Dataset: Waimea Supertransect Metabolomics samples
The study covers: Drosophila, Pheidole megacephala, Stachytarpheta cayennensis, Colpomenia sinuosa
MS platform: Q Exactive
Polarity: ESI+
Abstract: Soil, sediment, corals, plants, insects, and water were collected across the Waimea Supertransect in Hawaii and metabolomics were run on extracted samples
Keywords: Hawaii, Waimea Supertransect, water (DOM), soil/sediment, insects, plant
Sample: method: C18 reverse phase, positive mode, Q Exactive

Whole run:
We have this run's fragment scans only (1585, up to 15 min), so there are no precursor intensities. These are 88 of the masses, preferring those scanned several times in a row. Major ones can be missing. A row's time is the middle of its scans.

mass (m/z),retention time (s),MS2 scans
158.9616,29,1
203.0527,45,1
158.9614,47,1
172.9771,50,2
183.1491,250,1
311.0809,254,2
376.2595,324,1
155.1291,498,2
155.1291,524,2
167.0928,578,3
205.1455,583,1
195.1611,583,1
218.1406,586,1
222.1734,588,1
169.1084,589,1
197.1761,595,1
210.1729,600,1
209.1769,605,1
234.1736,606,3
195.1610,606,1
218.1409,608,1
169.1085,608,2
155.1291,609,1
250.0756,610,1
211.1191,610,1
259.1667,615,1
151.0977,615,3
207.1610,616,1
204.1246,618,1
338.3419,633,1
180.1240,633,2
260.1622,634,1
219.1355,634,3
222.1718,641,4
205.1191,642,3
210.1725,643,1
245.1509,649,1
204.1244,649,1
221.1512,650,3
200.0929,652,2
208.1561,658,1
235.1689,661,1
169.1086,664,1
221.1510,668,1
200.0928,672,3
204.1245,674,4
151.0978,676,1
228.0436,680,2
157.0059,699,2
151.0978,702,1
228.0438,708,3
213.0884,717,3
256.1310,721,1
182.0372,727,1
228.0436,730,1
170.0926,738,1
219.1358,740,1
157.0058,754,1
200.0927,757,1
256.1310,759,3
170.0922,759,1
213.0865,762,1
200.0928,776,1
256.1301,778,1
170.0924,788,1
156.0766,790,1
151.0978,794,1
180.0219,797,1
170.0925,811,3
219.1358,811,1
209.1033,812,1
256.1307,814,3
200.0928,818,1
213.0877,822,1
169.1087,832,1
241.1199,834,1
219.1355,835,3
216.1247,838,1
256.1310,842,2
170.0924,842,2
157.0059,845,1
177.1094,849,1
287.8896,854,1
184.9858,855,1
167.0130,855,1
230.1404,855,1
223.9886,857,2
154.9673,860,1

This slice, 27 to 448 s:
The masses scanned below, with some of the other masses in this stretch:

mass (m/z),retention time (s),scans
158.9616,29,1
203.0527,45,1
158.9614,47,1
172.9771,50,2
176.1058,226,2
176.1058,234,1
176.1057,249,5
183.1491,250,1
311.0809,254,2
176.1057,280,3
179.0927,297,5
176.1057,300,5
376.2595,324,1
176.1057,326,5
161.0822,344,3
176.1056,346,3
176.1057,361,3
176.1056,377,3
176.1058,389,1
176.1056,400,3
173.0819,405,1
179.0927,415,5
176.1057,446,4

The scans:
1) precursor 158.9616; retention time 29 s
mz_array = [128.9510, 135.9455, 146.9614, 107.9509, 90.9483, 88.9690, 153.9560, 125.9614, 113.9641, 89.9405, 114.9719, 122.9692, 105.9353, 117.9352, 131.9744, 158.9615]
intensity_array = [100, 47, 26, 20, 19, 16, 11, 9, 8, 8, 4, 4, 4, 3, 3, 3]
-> Likely salt cluster ion.

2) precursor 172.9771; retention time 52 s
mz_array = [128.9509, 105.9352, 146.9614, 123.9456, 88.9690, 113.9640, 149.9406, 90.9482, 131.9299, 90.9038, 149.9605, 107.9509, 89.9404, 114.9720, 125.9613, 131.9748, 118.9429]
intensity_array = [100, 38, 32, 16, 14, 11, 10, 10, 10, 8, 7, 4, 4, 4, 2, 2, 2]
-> Likely inorganic or metal-containing ion.

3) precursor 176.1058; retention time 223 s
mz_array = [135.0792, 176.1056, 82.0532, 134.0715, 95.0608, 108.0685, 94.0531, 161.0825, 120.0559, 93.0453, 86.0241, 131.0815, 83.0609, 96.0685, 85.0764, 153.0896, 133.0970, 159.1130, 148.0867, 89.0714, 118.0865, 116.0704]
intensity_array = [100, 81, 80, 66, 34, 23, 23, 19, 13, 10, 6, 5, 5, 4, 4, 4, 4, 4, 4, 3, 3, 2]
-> The ion is C9H15NNaO+. Another ion of the same compound would help confirm this.
Peak formulas, by exact mass:
  176.1056: C9H15NNaO+ (precursor)
  135.0792: C7H12NaO+ loss of C2H3N

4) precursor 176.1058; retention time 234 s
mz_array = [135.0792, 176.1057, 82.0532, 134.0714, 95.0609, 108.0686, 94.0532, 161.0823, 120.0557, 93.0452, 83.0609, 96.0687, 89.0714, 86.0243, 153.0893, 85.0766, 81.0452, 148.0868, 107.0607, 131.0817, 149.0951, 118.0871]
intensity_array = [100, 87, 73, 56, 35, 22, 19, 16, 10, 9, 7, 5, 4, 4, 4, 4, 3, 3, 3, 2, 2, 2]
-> The ion is C9H15NNaO+. Another ion of the same compound would help confirm this.
Peak formulas, by exact mass:
  176.1057: C9H15NNaO+ (precursor)
  135.0792: C7H12NaO+ loss of C2H3N

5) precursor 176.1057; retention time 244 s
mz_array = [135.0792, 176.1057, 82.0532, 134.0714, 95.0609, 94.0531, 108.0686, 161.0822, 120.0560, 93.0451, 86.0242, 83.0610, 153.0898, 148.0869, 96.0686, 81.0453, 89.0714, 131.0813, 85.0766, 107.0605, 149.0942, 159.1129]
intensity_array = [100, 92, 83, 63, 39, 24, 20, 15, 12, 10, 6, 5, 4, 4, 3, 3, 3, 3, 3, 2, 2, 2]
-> The ion is C9H15NNaO+. Another ion of the same compound would help confirm this.
Peak formulas, by exact mass:
  176.1057: C9H15NNaO+ (precursor)
  135.0792: C7H12NaO+ loss of C2H3N

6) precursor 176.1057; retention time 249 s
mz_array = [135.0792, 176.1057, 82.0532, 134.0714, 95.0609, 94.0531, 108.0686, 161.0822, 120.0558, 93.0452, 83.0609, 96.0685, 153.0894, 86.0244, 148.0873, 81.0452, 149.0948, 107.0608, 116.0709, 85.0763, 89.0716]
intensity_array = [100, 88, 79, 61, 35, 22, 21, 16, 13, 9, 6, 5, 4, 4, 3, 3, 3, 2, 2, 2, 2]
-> The ion is C9H15NNaO+. Another ion of the same compound would help confirm this.
Peak formulas, by exact mass:
  176.1057: C9H15NNaO+ (precursor)
  135.0792: C7H12NaO+ loss of C2H3N

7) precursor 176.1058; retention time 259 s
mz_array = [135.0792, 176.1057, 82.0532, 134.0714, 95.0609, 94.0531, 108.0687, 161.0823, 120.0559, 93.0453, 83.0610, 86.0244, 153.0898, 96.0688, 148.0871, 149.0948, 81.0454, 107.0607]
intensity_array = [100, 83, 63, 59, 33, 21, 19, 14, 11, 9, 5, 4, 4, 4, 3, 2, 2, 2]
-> The ion is C9H15NNaO+. Another ion of the same compound would help confirm this.
Peak formulas, by exact mass:
  176.1057: C9H15NNaO+ (precursor)
  135.0792: C7H12NaO+ loss of C2H3N

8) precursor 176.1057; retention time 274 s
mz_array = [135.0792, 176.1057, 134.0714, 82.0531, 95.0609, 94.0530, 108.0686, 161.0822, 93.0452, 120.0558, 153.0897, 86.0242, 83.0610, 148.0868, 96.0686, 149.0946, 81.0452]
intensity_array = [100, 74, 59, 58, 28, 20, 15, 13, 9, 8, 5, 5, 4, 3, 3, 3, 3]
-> The ion is C9H15NNaO+. Another ion of the same compound would help confirm this.
Peak formulas, by exact mass:
  176.1057: C9H15NNaO+ (precursor)
  135.0792: C7H12NaO+ loss of C2H3N

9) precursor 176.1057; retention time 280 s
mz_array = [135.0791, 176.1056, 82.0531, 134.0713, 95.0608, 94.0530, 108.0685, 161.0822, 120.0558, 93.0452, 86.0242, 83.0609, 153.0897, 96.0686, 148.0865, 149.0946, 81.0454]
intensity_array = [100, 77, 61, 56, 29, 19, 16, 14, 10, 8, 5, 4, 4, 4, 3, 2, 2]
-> The ion is C9H15NNaO+. Another ion of the same compound would help confirm this.
Peak formulas, by exact mass:
  176.1056: C9H15NNaO+ (precursor)
  135.0791: C7H12NaO+ loss of C2H3N

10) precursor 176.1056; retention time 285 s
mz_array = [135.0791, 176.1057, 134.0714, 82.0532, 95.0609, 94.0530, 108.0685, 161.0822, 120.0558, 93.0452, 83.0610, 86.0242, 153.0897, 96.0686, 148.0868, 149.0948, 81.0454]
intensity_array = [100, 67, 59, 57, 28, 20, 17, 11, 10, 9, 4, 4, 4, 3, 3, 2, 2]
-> The ion is C9H15NNaO+. Another ion of the same compound would help confirm this.
Peak formulas, by exact mass:
  176.1057: C9H15NNaO+ (precursor)
  135.0791: C7H12NaO+ loss of C2H3N

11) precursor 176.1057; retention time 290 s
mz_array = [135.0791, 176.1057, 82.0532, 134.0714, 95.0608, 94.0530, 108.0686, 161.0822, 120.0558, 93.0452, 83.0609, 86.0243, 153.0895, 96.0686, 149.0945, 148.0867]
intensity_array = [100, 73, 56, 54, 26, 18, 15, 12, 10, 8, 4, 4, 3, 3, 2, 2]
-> The ion is C9H15NNaO+. Another ion of the same compound would help confirm this.
Peak formulas, by exact mass:
  176.1057: C9H15NNaO+ (precursor)
  135.0791: C7H12NaO+ loss of C2H3N

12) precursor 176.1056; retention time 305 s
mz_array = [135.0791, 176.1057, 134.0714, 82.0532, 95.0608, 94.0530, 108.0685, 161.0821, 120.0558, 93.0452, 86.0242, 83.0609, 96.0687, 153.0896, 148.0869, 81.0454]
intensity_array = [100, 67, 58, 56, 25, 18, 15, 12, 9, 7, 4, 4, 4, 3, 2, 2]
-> The ion is C9H15NNaO+. Another ion of the same compound would help confirm this.
Peak formulas, by exact mass:
  176.1057: C9H15NNaO+ (precursor)
  135.0791: C7H12NaO+ loss of C2H3N

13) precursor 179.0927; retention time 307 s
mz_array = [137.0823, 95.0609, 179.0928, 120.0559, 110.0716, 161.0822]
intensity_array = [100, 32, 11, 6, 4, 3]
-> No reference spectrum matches. No formula scored well. Losses from the precursor: C2H2O to 137.0823. Low-mass fragments fit 137.0823 C5H13O4+, 95.0609 C5H7N2+.

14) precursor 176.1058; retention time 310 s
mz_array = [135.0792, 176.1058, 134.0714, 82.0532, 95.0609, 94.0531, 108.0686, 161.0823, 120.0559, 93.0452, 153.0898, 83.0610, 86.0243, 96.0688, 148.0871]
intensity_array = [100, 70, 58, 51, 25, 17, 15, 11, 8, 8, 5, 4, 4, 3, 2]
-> The ion is C9H15NNaO+. Another ion of the same compound would help confirm this.
Peak formulas, by exact mass:
  176.1058: C9H15NNaO+ (precursor)
  135.0792: C7H12NaO+ loss of C2H3N

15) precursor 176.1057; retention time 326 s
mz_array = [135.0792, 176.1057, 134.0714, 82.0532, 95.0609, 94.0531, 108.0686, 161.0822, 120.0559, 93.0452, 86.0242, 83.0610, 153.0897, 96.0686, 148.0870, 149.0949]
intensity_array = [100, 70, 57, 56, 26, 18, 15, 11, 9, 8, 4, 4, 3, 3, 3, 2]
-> The ion is C9H15NNaO+. Another ion of the same compound would help confirm this.
Peak formulas, by exact mass:
  176.1057: C9H15NNaO+ (precursor)
  135.0792: C7H12NaO+ loss of C2H3N

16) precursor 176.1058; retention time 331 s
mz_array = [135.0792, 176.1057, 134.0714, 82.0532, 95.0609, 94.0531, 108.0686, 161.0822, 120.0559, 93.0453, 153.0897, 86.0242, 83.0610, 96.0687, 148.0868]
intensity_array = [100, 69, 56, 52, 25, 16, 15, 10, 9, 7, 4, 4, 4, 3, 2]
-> The ion is C9H15NNaO+. Another ion of the same compound would help confirm this.
Peak formulas, by exact mass:
  176.1057: C9H15NNaO+ (precursor)
  135.0792: C7H12NaO+ loss of C2H3N

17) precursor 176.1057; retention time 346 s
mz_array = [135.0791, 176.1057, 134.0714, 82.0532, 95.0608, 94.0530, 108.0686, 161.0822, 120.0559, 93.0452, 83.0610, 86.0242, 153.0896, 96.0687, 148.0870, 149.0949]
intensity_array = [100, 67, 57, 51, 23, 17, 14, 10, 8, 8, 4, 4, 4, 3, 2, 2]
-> The ion is C9H15NNaO+. Another ion of the same compound would help confirm this.
Peak formulas, by exact mass:
  176.1057: C9H15NNaO+ (precursor)
  135.0791: C7H12NaO+ loss of C2H3N

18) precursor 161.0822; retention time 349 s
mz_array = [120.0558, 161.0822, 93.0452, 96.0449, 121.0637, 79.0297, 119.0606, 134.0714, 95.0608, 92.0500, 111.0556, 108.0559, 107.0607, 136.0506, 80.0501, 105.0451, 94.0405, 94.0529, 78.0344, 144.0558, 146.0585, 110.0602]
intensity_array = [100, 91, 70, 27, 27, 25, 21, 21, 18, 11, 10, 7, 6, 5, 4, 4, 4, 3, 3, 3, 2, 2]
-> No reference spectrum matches. No formula scored well. Low-mass fragments fit 96.0449 C5H6NO+, 93.0452 C5H5N2+, 92.0500 C6H6N+, 79.0297 C4H3N2+.

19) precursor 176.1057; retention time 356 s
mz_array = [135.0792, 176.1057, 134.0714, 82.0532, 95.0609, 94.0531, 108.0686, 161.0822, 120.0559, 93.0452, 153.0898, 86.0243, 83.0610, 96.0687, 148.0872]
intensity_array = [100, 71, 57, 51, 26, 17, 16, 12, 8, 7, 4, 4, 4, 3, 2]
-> The ion is C9H15NNaO+. Another ion of the same compound would help confirm this.
Peak formulas, by exact mass:
  176.1057: C9H15NNaO+ (precursor)
  135.0792: C7H12NaO+ loss of C2H3N

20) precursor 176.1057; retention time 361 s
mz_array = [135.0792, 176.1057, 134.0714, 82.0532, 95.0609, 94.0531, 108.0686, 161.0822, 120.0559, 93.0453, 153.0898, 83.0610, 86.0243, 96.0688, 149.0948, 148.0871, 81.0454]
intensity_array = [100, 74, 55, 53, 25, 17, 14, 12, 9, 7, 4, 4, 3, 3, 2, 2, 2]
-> The ion is C9H15NNaO+. Another ion of the same compound would help confirm this.
Peak formulas, by exact mass:
  176.1057: C9H15NNaO+ (precursor)
  135.0792: C7H12NaO+ loss of C2H3N

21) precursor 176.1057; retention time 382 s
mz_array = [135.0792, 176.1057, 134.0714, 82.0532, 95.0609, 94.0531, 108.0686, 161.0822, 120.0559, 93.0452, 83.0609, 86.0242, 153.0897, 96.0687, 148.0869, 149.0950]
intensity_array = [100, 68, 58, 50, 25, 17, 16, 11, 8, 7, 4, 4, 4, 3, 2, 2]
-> The ion is C9H15NNaO+. Another ion of the same compound would help confirm this.
Peak formulas, by exact mass:
  176.1057: C9H15NNaO+ (precursor)
  135.0792: C7H12NaO+ loss of C2H3N

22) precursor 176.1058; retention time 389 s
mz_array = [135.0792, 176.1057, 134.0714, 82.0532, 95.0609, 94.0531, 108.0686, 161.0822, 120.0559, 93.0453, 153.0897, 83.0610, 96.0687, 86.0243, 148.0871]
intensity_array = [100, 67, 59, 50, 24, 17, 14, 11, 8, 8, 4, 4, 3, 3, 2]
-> The ion is C9H15NNaO+. Another ion of the same compound would help confirm this.
Peak formulas, by exact mass:
  176.1057: C9H15NNaO+ (precursor)
  135.0792: C7H12NaO+ loss of C2H3N

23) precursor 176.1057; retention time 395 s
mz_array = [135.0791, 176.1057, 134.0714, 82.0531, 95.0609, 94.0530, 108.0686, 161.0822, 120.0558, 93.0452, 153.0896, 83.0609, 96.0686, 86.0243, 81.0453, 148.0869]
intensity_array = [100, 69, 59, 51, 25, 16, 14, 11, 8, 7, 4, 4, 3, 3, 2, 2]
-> The ion is C9H15NNaO+. Another ion of the same compound would help confirm this.
Peak formulas, by exact mass:
  176.1057: C9H15NNaO+ (precursor)
  135.0791: C7H12NaO+ loss of C2H3N

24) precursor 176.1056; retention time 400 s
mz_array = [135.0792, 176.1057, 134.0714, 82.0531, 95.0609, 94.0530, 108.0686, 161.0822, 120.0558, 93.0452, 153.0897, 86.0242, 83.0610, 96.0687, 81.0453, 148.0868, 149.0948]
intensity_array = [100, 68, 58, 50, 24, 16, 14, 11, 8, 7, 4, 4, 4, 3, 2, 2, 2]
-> The ion is C9H15NNaO+. Another ion of the same compound would help confirm this.
Peak formulas, by exact mass:
  176.1057: C9H15NNaO+ (precursor)
  135.0792: C7H12NaO+ loss of C2H3N

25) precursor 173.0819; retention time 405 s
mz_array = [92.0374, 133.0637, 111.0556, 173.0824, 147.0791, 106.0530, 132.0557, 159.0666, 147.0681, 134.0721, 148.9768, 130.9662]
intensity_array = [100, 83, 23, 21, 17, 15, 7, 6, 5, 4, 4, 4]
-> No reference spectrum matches. No formula scored well. Low-mass fragments fit 159.0666 C7H11O4+, 147.0681 C7H7N4+.

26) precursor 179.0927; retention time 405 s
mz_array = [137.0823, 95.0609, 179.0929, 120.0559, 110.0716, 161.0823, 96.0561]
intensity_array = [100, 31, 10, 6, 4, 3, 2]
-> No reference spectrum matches. No formula scored well. Losses from the precursor: C2H2O to 137.0823. Low-mass fragments fit 137.0823 C5H13O4+, 95.0609 C5H7N2+.

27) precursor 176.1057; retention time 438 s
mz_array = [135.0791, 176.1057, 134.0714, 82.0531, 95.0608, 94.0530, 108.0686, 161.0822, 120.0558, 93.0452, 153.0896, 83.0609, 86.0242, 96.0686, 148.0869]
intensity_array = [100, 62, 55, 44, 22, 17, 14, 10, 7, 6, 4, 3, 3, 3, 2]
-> The ion is C9H15NNaO+. Another ion of the same compound would help confirm this.
Peak formulas, by exact mass:
  176.1057: C9H15NNaO+ (precursor)
  135.0791: C7H12NaO+ loss of C2H3N

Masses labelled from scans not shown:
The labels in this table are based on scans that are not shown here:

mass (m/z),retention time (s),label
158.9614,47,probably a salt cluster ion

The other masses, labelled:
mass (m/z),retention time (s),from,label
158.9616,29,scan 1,probably a salt cluster ion
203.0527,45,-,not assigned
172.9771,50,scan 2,probably an inorganic or metal-containing ion
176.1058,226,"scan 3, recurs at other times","probably C9H15NNaO+ (perhaps background, or a peak's tail)"
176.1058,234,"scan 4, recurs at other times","probably C9H15NNaO+ (perhaps background, or a peak's tail)"
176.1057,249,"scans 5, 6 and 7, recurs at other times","probably C9H15NNaO+ (perhaps background, or a peak's tail)"
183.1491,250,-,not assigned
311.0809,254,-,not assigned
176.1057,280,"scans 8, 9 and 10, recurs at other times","probably C9H15NNaO+ (perhaps background, or a peak's tail)"
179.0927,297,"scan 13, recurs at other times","not assigned (perhaps background, or a peak's tail)"
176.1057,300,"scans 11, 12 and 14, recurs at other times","probably C9H15NNaO+ (perhaps background, or a peak's tail)"
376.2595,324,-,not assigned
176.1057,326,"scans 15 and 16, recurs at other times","probably C9H15NNaO+ (perhaps background, or a peak's tail)"
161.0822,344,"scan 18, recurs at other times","not assigned (perhaps background, or a peak's tail)"
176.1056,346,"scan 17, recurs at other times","probably C9H15NNaO+ (perhaps background, or a peak's tail)"
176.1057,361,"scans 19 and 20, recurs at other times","probably C9H15NNaO+ (perhaps background, or a peak's tail)"
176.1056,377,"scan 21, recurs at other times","probably C9H15NNaO+ (perhaps background, or a peak's tail)"
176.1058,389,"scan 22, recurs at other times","probably C9H15NNaO+ (perhaps background, or a peak's tail)"
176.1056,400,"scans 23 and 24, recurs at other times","probably C9H15NNaO+ (perhaps background, or a peak's tail)"
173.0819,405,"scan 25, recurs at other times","not assigned (perhaps background, or a peak's tail)"
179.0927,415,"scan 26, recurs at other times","not assigned (perhaps background, or a peak's tail)"
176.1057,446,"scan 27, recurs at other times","probably C9H15NNaO+ (perhaps background, or a peak's tail)"